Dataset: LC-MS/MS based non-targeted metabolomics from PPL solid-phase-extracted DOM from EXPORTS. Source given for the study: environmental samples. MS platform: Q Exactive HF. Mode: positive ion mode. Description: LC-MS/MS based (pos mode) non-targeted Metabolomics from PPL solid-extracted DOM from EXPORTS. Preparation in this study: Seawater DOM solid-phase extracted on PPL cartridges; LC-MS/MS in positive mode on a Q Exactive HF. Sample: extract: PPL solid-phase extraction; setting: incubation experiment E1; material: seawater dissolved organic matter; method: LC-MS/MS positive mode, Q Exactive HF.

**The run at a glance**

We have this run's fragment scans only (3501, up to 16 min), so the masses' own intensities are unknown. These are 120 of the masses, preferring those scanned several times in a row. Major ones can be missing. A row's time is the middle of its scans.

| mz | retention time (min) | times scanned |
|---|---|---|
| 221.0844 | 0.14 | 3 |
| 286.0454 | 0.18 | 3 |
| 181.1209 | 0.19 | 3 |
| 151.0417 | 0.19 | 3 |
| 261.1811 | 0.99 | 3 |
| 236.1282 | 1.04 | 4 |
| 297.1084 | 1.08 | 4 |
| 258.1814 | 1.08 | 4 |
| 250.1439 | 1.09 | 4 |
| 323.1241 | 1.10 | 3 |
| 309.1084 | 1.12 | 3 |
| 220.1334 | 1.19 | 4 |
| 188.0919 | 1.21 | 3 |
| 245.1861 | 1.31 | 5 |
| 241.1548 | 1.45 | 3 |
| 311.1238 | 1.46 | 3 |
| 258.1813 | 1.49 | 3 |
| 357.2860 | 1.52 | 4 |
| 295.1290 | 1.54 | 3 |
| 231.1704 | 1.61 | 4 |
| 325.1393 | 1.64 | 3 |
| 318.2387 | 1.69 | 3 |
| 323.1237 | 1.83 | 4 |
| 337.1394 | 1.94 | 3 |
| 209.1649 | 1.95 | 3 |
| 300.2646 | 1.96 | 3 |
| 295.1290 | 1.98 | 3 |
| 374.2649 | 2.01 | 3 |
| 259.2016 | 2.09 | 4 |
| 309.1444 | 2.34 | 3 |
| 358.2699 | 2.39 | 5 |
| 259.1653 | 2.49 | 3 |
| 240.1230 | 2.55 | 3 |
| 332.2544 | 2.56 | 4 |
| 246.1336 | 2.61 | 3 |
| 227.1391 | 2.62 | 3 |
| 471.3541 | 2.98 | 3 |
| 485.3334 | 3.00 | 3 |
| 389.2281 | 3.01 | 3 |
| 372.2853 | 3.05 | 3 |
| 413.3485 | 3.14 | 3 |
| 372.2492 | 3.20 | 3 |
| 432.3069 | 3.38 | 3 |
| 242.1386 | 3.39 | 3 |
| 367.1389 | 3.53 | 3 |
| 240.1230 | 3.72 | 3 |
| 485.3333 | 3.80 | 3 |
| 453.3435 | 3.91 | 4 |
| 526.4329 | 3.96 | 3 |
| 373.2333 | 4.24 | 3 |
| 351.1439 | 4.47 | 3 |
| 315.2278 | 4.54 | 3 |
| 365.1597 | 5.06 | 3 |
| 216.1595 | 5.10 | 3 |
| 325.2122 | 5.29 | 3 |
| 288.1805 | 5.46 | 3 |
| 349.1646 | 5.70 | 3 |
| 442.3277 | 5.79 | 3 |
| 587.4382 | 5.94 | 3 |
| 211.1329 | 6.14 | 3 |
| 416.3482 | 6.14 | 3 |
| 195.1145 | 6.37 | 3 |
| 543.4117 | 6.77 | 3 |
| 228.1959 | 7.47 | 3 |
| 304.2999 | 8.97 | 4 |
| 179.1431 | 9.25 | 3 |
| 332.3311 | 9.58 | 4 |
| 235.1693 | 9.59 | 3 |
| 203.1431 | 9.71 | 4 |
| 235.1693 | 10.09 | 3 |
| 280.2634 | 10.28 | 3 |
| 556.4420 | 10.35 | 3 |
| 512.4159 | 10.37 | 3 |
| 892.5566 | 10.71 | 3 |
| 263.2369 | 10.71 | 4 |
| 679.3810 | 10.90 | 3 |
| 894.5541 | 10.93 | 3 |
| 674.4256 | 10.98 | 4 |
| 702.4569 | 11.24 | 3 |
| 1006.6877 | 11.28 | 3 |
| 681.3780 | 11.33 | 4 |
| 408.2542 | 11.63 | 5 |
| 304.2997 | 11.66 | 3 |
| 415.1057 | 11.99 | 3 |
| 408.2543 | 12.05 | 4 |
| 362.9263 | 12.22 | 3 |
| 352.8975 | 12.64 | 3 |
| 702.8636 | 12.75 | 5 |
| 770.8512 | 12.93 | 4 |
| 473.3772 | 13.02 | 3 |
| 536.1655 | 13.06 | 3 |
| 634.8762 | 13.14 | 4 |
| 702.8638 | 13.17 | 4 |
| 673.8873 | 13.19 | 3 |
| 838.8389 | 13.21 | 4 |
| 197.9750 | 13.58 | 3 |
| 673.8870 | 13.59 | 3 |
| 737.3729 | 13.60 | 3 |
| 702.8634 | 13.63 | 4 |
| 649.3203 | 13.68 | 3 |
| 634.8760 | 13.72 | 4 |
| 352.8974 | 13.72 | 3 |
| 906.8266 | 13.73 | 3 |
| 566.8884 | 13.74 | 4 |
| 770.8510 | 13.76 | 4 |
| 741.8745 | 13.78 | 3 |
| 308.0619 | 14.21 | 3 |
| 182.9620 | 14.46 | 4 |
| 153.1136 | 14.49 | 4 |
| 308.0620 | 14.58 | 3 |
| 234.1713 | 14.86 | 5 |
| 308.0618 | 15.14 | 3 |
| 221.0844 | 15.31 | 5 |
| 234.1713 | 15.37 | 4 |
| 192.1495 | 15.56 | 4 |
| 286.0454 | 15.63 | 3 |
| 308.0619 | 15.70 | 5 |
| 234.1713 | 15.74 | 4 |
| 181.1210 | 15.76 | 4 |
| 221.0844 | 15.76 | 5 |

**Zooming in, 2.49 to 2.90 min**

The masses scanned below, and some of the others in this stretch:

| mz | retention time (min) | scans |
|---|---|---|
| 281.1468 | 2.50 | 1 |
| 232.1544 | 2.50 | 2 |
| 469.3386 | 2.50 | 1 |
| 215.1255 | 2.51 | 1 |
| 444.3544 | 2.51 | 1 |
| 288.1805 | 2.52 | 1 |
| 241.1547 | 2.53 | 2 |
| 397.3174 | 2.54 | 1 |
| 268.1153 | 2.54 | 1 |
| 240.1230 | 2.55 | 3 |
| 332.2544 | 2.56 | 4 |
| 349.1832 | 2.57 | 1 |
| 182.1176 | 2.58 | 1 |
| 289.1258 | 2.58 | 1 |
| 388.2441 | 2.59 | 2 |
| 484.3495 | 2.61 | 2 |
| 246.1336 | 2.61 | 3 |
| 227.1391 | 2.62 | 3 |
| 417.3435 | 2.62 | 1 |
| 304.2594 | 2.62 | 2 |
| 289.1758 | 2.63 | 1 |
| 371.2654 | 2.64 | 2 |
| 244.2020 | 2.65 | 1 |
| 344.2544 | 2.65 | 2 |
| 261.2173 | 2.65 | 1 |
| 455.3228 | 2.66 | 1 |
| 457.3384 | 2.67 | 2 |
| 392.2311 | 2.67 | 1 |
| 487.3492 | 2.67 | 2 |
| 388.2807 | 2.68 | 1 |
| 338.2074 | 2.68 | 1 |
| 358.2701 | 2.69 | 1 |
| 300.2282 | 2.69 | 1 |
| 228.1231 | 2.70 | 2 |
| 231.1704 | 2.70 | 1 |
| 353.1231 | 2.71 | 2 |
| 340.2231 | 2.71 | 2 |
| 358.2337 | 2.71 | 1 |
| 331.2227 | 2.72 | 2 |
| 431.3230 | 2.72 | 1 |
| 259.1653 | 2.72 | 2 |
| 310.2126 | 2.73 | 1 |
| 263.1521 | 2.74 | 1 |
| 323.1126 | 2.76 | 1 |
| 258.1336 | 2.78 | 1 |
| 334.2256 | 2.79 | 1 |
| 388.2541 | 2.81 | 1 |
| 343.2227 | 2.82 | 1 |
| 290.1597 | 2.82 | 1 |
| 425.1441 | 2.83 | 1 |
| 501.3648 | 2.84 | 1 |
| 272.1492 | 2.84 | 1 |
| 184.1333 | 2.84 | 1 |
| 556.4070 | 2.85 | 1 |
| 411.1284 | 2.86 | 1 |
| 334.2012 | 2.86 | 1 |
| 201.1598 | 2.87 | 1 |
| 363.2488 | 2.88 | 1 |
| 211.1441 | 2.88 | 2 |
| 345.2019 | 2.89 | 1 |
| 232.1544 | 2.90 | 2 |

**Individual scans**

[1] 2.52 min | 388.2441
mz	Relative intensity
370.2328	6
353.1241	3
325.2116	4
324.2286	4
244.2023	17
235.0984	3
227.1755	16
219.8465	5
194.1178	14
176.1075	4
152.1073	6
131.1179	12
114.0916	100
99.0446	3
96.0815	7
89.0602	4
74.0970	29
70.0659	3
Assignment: Likely formula C18H33N3O6 ([M+H]+, ion C18H34N3O6+). Class: Carboxylic acids and derivatives. A better scan would help confirm this.
Assigned peaks:
  m/z 244.2023 C12H26N3O2+
  m/z 227.1755 C12H23N2O2+
  m/z 194.1178 C11H16NO2+
  m/z 152.1073 C9H14NO+
  m/z 131.1179 C6H15N2O+
  m/z 114.0916 C6H12NO+
  m/z 96.0815 C6H10N+
  m/z 74.0970 C4H12N+

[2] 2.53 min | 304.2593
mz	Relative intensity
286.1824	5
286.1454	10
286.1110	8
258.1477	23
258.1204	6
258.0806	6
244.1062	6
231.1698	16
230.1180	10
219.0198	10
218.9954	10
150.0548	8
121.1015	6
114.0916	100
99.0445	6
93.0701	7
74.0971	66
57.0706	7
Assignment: Fragments with one fitting formula: 114.0916 C6H12NO+, 99.0445 C5H7O2+, 93.0701 C7H9+, 74.0971 C4H12N+. Tentative formulas, best first: C15H34N3O3+, score 0.12.

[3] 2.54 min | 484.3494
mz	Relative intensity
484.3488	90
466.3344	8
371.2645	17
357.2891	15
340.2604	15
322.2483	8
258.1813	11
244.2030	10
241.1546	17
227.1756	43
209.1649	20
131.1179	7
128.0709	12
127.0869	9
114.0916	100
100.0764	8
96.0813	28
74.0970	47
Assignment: Best ion formula, uncertain: C24H46N5O5+.
Assigned peaks:
  m/z 484.3488 precursor
  m/z 340.2604 C18H34N3O3+
  m/z 258.1813 C12H24N3O3+
  m/z 244.2030 C12H26N3O2+
  m/z 241.1546 C12H21N2O3+
  m/z 227.1756 C12H23N2O2+
  m/z 209.1649 C12H21N2O+
  m/z 131.1179 C6H15N2O+
  m/z 128.0709 C6H10NO2+
  m/z 127.0869 C6H11N2O+
  m/z 114.0916 C6H12NO+
  m/z 100.0764 C5H10NO+
  m/z 96.0813 C6H10N+
  m/z 74.0970 C4H12N+

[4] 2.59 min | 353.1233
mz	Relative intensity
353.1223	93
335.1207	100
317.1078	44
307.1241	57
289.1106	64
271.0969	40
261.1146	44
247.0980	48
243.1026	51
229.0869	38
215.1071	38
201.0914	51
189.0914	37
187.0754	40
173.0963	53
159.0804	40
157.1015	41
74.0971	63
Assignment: Likely formula C17H20O8 ([M+H]+, ion C17H21O8+).
Assigned peaks:
  m/z 353.1223 precursor
  m/z 271.0969 C16H15O4+
  m/z 247.0980 C14H15O4+
  m/z 243.1026 C15H15O3+
  m/z 229.0869 C14H13O3+
  m/z 215.1071 C14H15O2+
  m/z 201.0914 C13H13O2+
  m/z 189.0914 C12H13O2+
  m/z 187.0754 C12H11O2+
  m/z 173.0963 C12H13O+
  m/z 159.0804 C11H11O+
  m/z 157.1015 C12H13+

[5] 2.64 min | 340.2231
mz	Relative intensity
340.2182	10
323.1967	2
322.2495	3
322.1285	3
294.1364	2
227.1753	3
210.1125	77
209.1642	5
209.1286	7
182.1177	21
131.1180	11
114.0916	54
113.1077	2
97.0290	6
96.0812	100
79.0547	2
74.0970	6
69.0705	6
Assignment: [M+H]+ of C17H29N3O4; a weak lead is 6-[6-[[(Z)-4-oxopent-2-enoyl]amino]hexanoylamino]hexanamide, CC(=O)C=CC(=O)NCCCCCC(=O)NCCCCCC(N)=O or something close to it.
Assigned peaks:
  m/z 210.1125 C11H16NO3+
  m/z 209.1286 C11H17N2O2+
  m/z 182.1177 C10H16NO2+
  m/z 131.1180 C6H15N2O+
  m/z 114.0916 C6H12NO+
  m/z 97.0290 C5H5O2+
  m/z 96.0812 C6H10N+
  m/z 74.0970 C4H12N+
  m/z 69.0705 C5H9+
Candidates for C17H29N3O4 [M+H]+, with the chance of each:
  0.42 6-[6-[[(Z)-4-oxopent-2-enoyl]amino]hexanoylamino]hexanamide, CC(=O)C=CC(=O)NCCCCCC(=O)NCCCCCC(N)=O
  0.58 not listed

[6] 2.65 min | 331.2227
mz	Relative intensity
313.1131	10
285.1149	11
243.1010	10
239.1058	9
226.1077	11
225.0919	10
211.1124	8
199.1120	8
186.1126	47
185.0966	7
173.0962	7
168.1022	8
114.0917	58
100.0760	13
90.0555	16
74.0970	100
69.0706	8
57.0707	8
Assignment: Likely formula C16H30N2O5 ([M+H]+, ion C16H31N2O5+). A better scan would help confirm this.
Assigned peaks:
  m/z 199.1120 C14H15O+
  m/z 186.1126 C9H16NO3+
  m/z 185.0966 C13H13O+
  m/z 173.0962 C12H13O+
  m/z 168.1022 C9H14NO2+
  m/z 114.0917 C6H12NO+
  m/z 100.0760 C5H10NO+
  m/z 90.0555 C3H8NO2+
  m/z 74.0970 C4H12N+
  m/z 69.0706 C5H9+
  m/z 57.0707 C4H9+

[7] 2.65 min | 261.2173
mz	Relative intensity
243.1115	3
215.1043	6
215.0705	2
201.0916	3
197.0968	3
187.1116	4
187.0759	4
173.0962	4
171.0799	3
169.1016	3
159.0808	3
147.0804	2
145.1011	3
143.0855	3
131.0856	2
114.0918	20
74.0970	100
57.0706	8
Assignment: Fragments with one fitting formula: 114.0918 C6H12NO+, 74.0970 C4H12N+. Tentative formulas, best first: C13H29N2O3+, score 0.38.

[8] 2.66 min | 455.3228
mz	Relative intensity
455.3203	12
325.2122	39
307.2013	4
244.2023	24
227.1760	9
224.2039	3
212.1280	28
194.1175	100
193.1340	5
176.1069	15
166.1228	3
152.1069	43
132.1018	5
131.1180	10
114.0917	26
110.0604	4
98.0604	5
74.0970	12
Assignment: Fragments with one fitting formula: 152.1069 C9H14NO+, 131.1180 C6H15N2O+, 114.0917 C6H12NO+, 74.0970 C4H12N+. Tentative formulas, best first: C23H43N4O5+, score 0.21.

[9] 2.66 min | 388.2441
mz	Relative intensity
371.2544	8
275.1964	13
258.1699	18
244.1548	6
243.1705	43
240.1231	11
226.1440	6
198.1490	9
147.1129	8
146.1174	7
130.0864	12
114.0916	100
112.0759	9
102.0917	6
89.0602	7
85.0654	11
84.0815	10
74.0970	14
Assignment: Likely formula C18H33N3O6 ([M+H]+, ion C18H34N3O6+). Class: Carboxylic acids and derivatives.
Assigned peaks:
  m/z 275.1964 C13H27N2O4+
  m/z 258.1699 C13H24NO4+
  m/z 244.1548 C12H22NO4+
  m/z 243.1705 C12H23N2O3+
  m/z 240.1231 C12H18NO4+
  m/z 226.1440 C12H20NO3+
  m/z 198.1490 C11H20NO2+
  m/z 147.1129 C6H15N2O2+
  m/z 146.1174 C7H16NO2+
  m/z 130.0864 C6H12NO2+
  m/z 114.0916 C6H12NO+
  m/z 112.0759 C6H10NO+
  m/z 102.0917 C5H12NO+
  m/z 89.0602 C4H9O2+
  m/z 85.0654 C5H9O+
  m/z 84.0815 C5H10N+
  m/z 74.0970 C4H12N+

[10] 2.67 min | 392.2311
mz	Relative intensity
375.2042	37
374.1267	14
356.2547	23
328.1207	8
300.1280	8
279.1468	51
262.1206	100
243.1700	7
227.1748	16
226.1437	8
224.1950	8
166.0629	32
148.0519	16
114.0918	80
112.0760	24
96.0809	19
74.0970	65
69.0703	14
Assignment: Precursor loses HCl to 356.2547. Fragments with one fitting formula: 114.0918 C6H12NO+, 112.0760 C6H10NO+, 96.0809 C6H10N+, 74.0970 C4H12N+, 69.0703 C5H9+. Tentative formulas, best first: C22H31N3NaO2+, score 0.20; C18H35ClN3O4+, score 0.13.

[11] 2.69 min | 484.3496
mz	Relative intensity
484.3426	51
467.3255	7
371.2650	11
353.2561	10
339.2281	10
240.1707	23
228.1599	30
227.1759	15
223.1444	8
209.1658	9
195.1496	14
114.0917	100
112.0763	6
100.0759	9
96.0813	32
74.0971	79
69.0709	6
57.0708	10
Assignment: Fragments with one fitting formula: 114.0917 C6H12NO+, 112.0763 C6H10NO+, 100.0759 C5H10NO+, 96.0813 C6H10N+, 74.0971 C4H12N+.

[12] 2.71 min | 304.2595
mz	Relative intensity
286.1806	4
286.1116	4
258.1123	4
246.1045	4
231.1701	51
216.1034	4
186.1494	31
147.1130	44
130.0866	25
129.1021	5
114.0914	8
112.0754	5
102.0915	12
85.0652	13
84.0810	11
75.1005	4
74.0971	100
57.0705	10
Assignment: Fragments with one fitting formula: 147.1130 C6H15N2O2+, 130.0866 C6H12NO2+, 129.1021 C6H13N2O+, 114.0914 C6H12NO+, 102.0915 C5H12NO+, 85.0652 C5H9O+, 84.0810 C5H10N+, 74.0971 C4H12N+, 57.0705 C4H9+.

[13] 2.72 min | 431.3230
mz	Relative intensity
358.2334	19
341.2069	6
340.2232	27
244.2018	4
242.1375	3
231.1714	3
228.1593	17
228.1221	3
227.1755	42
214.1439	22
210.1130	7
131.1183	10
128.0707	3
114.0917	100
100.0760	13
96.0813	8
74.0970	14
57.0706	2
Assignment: Fragments with one fitting formula: 131.1183 C6H15N2O+, 114.0917 C6H12NO+, 100.0760 C5H10NO+, 96.0813 C6H10N+, 74.0970 C4H12N+. Tentative formulas, best first: C21H43N4O5+, score 0.10.

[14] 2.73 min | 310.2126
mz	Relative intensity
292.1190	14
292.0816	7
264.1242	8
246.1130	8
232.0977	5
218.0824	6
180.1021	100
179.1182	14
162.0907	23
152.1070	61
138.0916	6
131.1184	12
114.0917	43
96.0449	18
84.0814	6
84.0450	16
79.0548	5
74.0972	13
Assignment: Tentative formulas, best first: C16H28N3O3+, score 0.70. Top candidate: [M+H]+ of C16H27N3O3. Assuming C16H28N3O3+: assigned ions: 180.1021 C10H14NO2+, 179.1182 C10H15N2O+, 152.1070 C9H14NO+, 138.0916 C8H12NO+, 131.1184 C6H15N2O+, 114.0917 C6H12NO+, 96.0449 C5H6NO+, 84.0814 C5H10N+, 84.0450 C4H6NO+, 79.0548 C6H7+, 74.0972 C4H12N+.

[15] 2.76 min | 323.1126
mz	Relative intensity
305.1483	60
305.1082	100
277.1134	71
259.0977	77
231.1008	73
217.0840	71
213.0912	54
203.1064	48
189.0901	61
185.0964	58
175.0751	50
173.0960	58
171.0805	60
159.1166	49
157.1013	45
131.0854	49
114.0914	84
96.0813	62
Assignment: Likely formula C16H18O7 ([M+H]+, ion C16H19O7+).
Assigned peaks:
  m/z 259.0977 C15H15O4+
  m/z 213.0912 C14H13O2+
  m/z 203.1064 C13H15O2+
  m/z 185.0964 C13H13O+
  m/z 175.0751 C11H11O2+
  m/z 173.0960 C12H13O+
  m/z 171.0805 C12H11O+
  m/z 159.1166 C12H15+
  m/z 157.1013 C12H13+
  m/z 131.0854 C10H11+

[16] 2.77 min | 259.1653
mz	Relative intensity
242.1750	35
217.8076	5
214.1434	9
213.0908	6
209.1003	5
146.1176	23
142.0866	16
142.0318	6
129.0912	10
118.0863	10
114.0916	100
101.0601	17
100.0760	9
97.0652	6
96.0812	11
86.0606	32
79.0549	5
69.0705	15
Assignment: Likely formula C12H22N2O4 ([M+H]+, ion C12H23N2O4+). Class: Carboxylic acids and derivatives.
Assigned peaks:
  m/z 214.1434 C11H20NO3+
  m/z 146.1176 C7H16NO2+
  m/z 142.0866 C7H12NO2+
  m/z 129.0912 C7H13O2+
  m/z 118.0863 C5H12NO2+
  m/z 114.0916 C6H12NO+
  m/z 101.0601 C5H9O2+
  m/z 100.0760 C5H10NO+
  m/z 97.0652 C6H9O+
  m/z 96.0812 C6H10N+
  m/z 86.0606 C4H8NO+
  m/z 79.0549 C6H7+
  m/z 69.0705 C5H9+

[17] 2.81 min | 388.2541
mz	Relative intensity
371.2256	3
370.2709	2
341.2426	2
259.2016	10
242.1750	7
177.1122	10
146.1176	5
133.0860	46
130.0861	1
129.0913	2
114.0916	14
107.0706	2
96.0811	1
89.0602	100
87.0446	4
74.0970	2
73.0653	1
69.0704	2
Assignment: Likely Octaethylene glycol, OCCOCCOCCOCCOCCOCCOCCOCCO (C16H34O9, [M+NH4]+). Class: Organooxygen compounds.
Assigned peaks:
  m/z 242.1750 C13H24NO3+
  m/z 177.1122 C8H17O4+ from *CCOCCOCCOCCO
  m/z 133.0860 C6H13O3+ from *CCOCCOCCO
  m/z 89.0602 C4H9O2+ from *CCOCCO
Candidates for C16H34O9 [M+NH4]+, with the chance of each:
  0.89 Octaethylene glycol, OCCOCCOCCOCCOCCOCCOCCOCCO
  0.11 not listed

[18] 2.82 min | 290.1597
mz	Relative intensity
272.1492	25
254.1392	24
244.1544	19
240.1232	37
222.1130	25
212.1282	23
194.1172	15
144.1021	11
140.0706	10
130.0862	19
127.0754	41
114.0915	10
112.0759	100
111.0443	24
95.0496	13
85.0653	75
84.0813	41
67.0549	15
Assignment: Composition C13H24NO6+; not identified further.
Assigned peaks:
  m/z 272.1492 C13H22NO5+
  m/z 254.1392 C13H20NO4+
  m/z 244.1544 C12H22NO4+
  m/z 240.1232 C12H18NO4+
  m/z 222.1130 C12H16NO3+
  m/z 212.1282 C11H18NO3+
  m/z 194.1172 C11H16NO2+
  m/z 144.1021 C7H14NO2+
  m/z 140.0706 C7H10NO2+
  m/z 130.0862 C6H12NO2+
  m/z 127.0754 C7H11O2+
  m/z 114.0915 C6H12NO+
  m/z 112.0759 C6H10NO+
  m/z 111.0443 C6H7O2+
  m/z 95.0496 C6H7O+
  m/z 85.0653 C5H9O+
  m/z 84.0813 C5H10N+
  m/z 67.0549 C5H7+

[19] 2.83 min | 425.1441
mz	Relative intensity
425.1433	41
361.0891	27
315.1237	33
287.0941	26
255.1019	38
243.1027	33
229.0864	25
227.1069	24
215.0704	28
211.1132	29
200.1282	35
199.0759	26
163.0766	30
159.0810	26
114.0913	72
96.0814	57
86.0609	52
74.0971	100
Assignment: Composition C20H25O10+; not identified further. This ion alone may not settle the call.
Assigned peaks:
  m/z 425.1433 precursor
  m/z 315.1237 C18H19O5+
  m/z 255.1019 C16H15O3+
  m/z 243.1027 C15H15O3+
  m/z 229.0864 C14H13O3+
  m/z 227.1069 C15H15O2+
  m/z 215.0704 C13H11O3+
  m/z 211.1132 C15H15O+
  m/z 199.0759 C13H11O2+
  m/z 163.0766 C10H11O2+
  m/z 159.0810 C11H11O+

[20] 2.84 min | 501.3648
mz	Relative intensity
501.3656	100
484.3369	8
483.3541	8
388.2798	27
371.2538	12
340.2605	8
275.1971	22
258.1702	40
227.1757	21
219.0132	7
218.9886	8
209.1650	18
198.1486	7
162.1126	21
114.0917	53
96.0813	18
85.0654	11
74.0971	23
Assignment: Likely formula C25H48N4O6 ([M+H]+, ion C25H49N4O6+).
Assigned peaks:
  m/z 501.3656 precursor
  m/z 483.3541 C25H47N4O5+
  m/z 340.2605 C18H34N3O3+
  m/z 275.1971 C13H27N2O4+
  m/z 258.1702 C13H24NO4+
  m/z 227.1757 C12H23N2O2+
  m/z 209.1650 C12H21N2O+
  m/z 198.1486 C11H20NO2+
  m/z 162.1126 C7H16NO3+
  m/z 114.0917 C6H12NO+
  m/z 96.0813 C6H10N+
  m/z 85.0654 C5H9O+
  m/z 74.0971 C4H12N+

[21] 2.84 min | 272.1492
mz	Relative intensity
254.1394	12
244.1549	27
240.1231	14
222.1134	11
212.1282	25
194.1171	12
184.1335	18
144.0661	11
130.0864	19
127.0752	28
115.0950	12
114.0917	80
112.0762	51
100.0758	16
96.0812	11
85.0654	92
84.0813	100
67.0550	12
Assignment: Composition C13H22NO5+; not identified further.
Assigned peaks:
  m/z 254.1394 C13H20NO4+
  m/z 244.1549 C12H22NO4+
  m/z 240.1231 C12H18NO4+
  m/z 222.1134 C12H16NO3+
  m/z 212.1282 C11H18NO3+
  m/z 194.1171 C11H16NO2+
  m/z 184.1335 C10H18NO2+
  m/z 144.0661 C6H10NO3+
  m/z 130.0864 C6H12NO2+
  m/z 127.0752 C7H11O2+
  m/z 114.0917 C6H12NO+
  m/z 112.0762 C6H10NO+
  m/z 100.0758 C5H10NO+
  m/z 96.0812 C6H10N+
  m/z 85.0654 C5H9O+
  m/z 84.0813 C5H10N+
  m/z 67.0550 C5H7+

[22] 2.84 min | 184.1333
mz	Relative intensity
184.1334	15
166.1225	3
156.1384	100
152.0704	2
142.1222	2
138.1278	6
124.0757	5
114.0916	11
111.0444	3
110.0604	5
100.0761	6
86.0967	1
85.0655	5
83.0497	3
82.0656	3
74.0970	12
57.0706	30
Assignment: Composition C10H18NO2+; not identified further.
Assigned peaks:
  m/z 184.1334 precursor
  m/z 156.1384 C9H18NO+
  m/z 138.1278 C9H16N+
  m/z 124.0757 C7H10NO+
  m/z 114.0916 C6H12NO+
  m/z 110.0604 C6H8NO+
  m/z 100.0761 C5H10NO+
  m/z 85.0655 C5H9O+
  m/z 74.0970 C4H12N+
  m/z 57.0706 C4H9+

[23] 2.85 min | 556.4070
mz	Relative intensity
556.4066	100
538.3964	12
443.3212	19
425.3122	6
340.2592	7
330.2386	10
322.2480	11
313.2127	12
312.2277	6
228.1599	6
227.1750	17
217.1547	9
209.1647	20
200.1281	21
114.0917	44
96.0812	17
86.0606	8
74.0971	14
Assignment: Fragments with one fitting formula: 114.0917 C6H12NO+, 96.0812 C6H10N+, 86.0606 C4H8NO+.

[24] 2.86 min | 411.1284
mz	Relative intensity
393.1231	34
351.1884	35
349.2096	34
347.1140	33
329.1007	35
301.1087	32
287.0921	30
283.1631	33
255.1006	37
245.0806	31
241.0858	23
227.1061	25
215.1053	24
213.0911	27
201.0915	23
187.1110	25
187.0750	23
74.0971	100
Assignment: Best ion formula, uncertain: C19H23O10+.
Assigned peaks:
  m/z 347.1140 C18H19O7+
  m/z 301.1087 C17H17O5+
  m/z 287.0921 C16H15O5+
  m/z 245.0806 C14H13O4+
  m/z 241.0858 C15H13O3+
  m/z 213.0911 C14H13O2+
  m/z 201.0915 C13H13O2+
  m/z 187.0750 C12H11O2+

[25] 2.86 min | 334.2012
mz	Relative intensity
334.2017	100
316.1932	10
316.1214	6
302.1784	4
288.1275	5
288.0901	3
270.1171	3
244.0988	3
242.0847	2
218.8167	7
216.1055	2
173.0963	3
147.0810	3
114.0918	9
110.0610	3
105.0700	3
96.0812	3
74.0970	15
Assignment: Composition C19H28NO4+; not identified further.

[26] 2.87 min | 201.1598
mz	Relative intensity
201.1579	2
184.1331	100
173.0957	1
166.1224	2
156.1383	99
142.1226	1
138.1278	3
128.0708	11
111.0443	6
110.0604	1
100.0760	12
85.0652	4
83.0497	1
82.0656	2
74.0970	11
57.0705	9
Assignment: Likely formula C10H20N2O2 ([M+H]+, ion C10H21N2O2+). Class: Fatty Acyls.
Assigned peaks:
  m/z 201.1579 precursor
  m/z 184.1331 C10H18NO2+
  m/z 156.1383 C9H18NO+
  m/z 128.0708 C6H10NO2+
  m/z 100.0760 C5H10NO+
  m/z 85.0652 C5H9O+
  m/z 74.0970 C4H12N+
  m/z 57.0705 C4H9+
Candidates for C10H20N2O2 [M+H]+, with the chance of each:
  0.27 N'-butylhexanediamide, CCCCNC(=O)CCCCC(N)=O
  0.73 not listed

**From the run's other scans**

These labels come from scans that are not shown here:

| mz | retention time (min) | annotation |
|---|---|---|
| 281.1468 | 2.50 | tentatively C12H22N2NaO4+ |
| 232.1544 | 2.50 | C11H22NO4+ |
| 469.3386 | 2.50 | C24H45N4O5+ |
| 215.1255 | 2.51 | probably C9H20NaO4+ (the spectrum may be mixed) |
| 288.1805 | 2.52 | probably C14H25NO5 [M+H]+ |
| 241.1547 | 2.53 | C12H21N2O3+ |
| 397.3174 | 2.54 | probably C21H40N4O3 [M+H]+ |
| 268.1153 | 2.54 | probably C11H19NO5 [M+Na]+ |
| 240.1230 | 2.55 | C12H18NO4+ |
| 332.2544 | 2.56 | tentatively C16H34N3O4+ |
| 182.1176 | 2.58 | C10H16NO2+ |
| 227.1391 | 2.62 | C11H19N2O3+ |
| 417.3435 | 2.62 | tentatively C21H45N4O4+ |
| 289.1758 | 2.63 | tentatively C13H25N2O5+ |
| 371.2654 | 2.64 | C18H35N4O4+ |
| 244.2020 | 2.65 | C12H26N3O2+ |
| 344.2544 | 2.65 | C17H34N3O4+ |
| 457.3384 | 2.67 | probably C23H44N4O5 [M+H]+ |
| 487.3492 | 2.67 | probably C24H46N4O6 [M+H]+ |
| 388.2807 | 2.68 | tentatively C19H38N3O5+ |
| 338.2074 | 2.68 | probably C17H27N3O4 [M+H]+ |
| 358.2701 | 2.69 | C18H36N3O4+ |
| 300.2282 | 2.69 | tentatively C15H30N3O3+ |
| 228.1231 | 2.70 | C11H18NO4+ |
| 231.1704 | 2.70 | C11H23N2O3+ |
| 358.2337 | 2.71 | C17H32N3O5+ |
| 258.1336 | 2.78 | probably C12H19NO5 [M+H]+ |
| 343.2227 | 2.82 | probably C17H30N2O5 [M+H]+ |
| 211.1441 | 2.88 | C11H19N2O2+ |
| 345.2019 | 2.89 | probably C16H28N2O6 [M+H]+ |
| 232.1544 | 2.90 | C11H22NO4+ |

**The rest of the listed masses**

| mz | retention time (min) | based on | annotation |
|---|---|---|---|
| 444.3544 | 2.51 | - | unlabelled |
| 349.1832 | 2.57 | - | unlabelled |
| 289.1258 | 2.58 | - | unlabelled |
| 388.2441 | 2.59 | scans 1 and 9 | probably C18H33N3O6 [M+H]+ |
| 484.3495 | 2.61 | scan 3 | tentatively C24H46N5O5+ |
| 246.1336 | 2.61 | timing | probably [M+H]+ of the molecule that gives 268.1153 (C11H19NO5) |
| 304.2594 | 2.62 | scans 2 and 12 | unlabelled |
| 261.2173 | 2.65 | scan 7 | unlabelled |
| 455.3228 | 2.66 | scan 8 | unlabelled |
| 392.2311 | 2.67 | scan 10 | unlabelled |
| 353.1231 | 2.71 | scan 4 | probably C17H20O8 [M+H]+ |
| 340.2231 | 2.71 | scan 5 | tentatively 6-[6-[[(Z)-4-oxopent-2-enoyl]amino]hexanoylamino]hexanamide or an isomer, C17H29N3O4 [M+H]+ |
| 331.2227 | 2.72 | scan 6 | probably C16H30N2O5 [M+H]+ |
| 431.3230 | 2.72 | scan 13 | unlabelled |
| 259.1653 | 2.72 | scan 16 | probably C12H22N2O4 [M+H]+ |
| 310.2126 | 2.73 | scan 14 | unlabelled |
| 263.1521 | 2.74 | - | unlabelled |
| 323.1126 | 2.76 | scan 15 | probably C16H18O7 [M+H]+ |
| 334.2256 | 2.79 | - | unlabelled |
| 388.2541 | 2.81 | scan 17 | likely Octaethylene glycol, C16H34O9 [M+NH4]+, usually a lab contaminant |
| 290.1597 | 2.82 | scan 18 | C13H24NO6+ |
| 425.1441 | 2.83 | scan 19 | probably C20H25O10+ |
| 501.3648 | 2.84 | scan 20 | probably C25H48N4O6 [M+H]+ |
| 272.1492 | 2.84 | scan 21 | C13H22NO5+ |
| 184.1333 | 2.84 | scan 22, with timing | probably [M+H-NH3]+ of the molecule that gives 201.1598 (C10H20N2O2) |
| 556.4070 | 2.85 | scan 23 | unlabelled |
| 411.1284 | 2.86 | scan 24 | tentatively C19H23O10+ |
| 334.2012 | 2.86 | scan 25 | probably C19H28NO4+ |
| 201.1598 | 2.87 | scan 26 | probably C10H20N2O2 [M+H]+ |
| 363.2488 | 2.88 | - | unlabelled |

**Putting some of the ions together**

- At 2.54 min, 2 masses probably come from one molecule, C11H19NO5: 268.1153 [M+Na]+ and 246.1336 [M+H]+.
- At 2.87 min, 2 masses probably come from one molecule, C10H20N2O2: 201.1598 [M+H]+ and 184.1333 [M+H-NH3]+.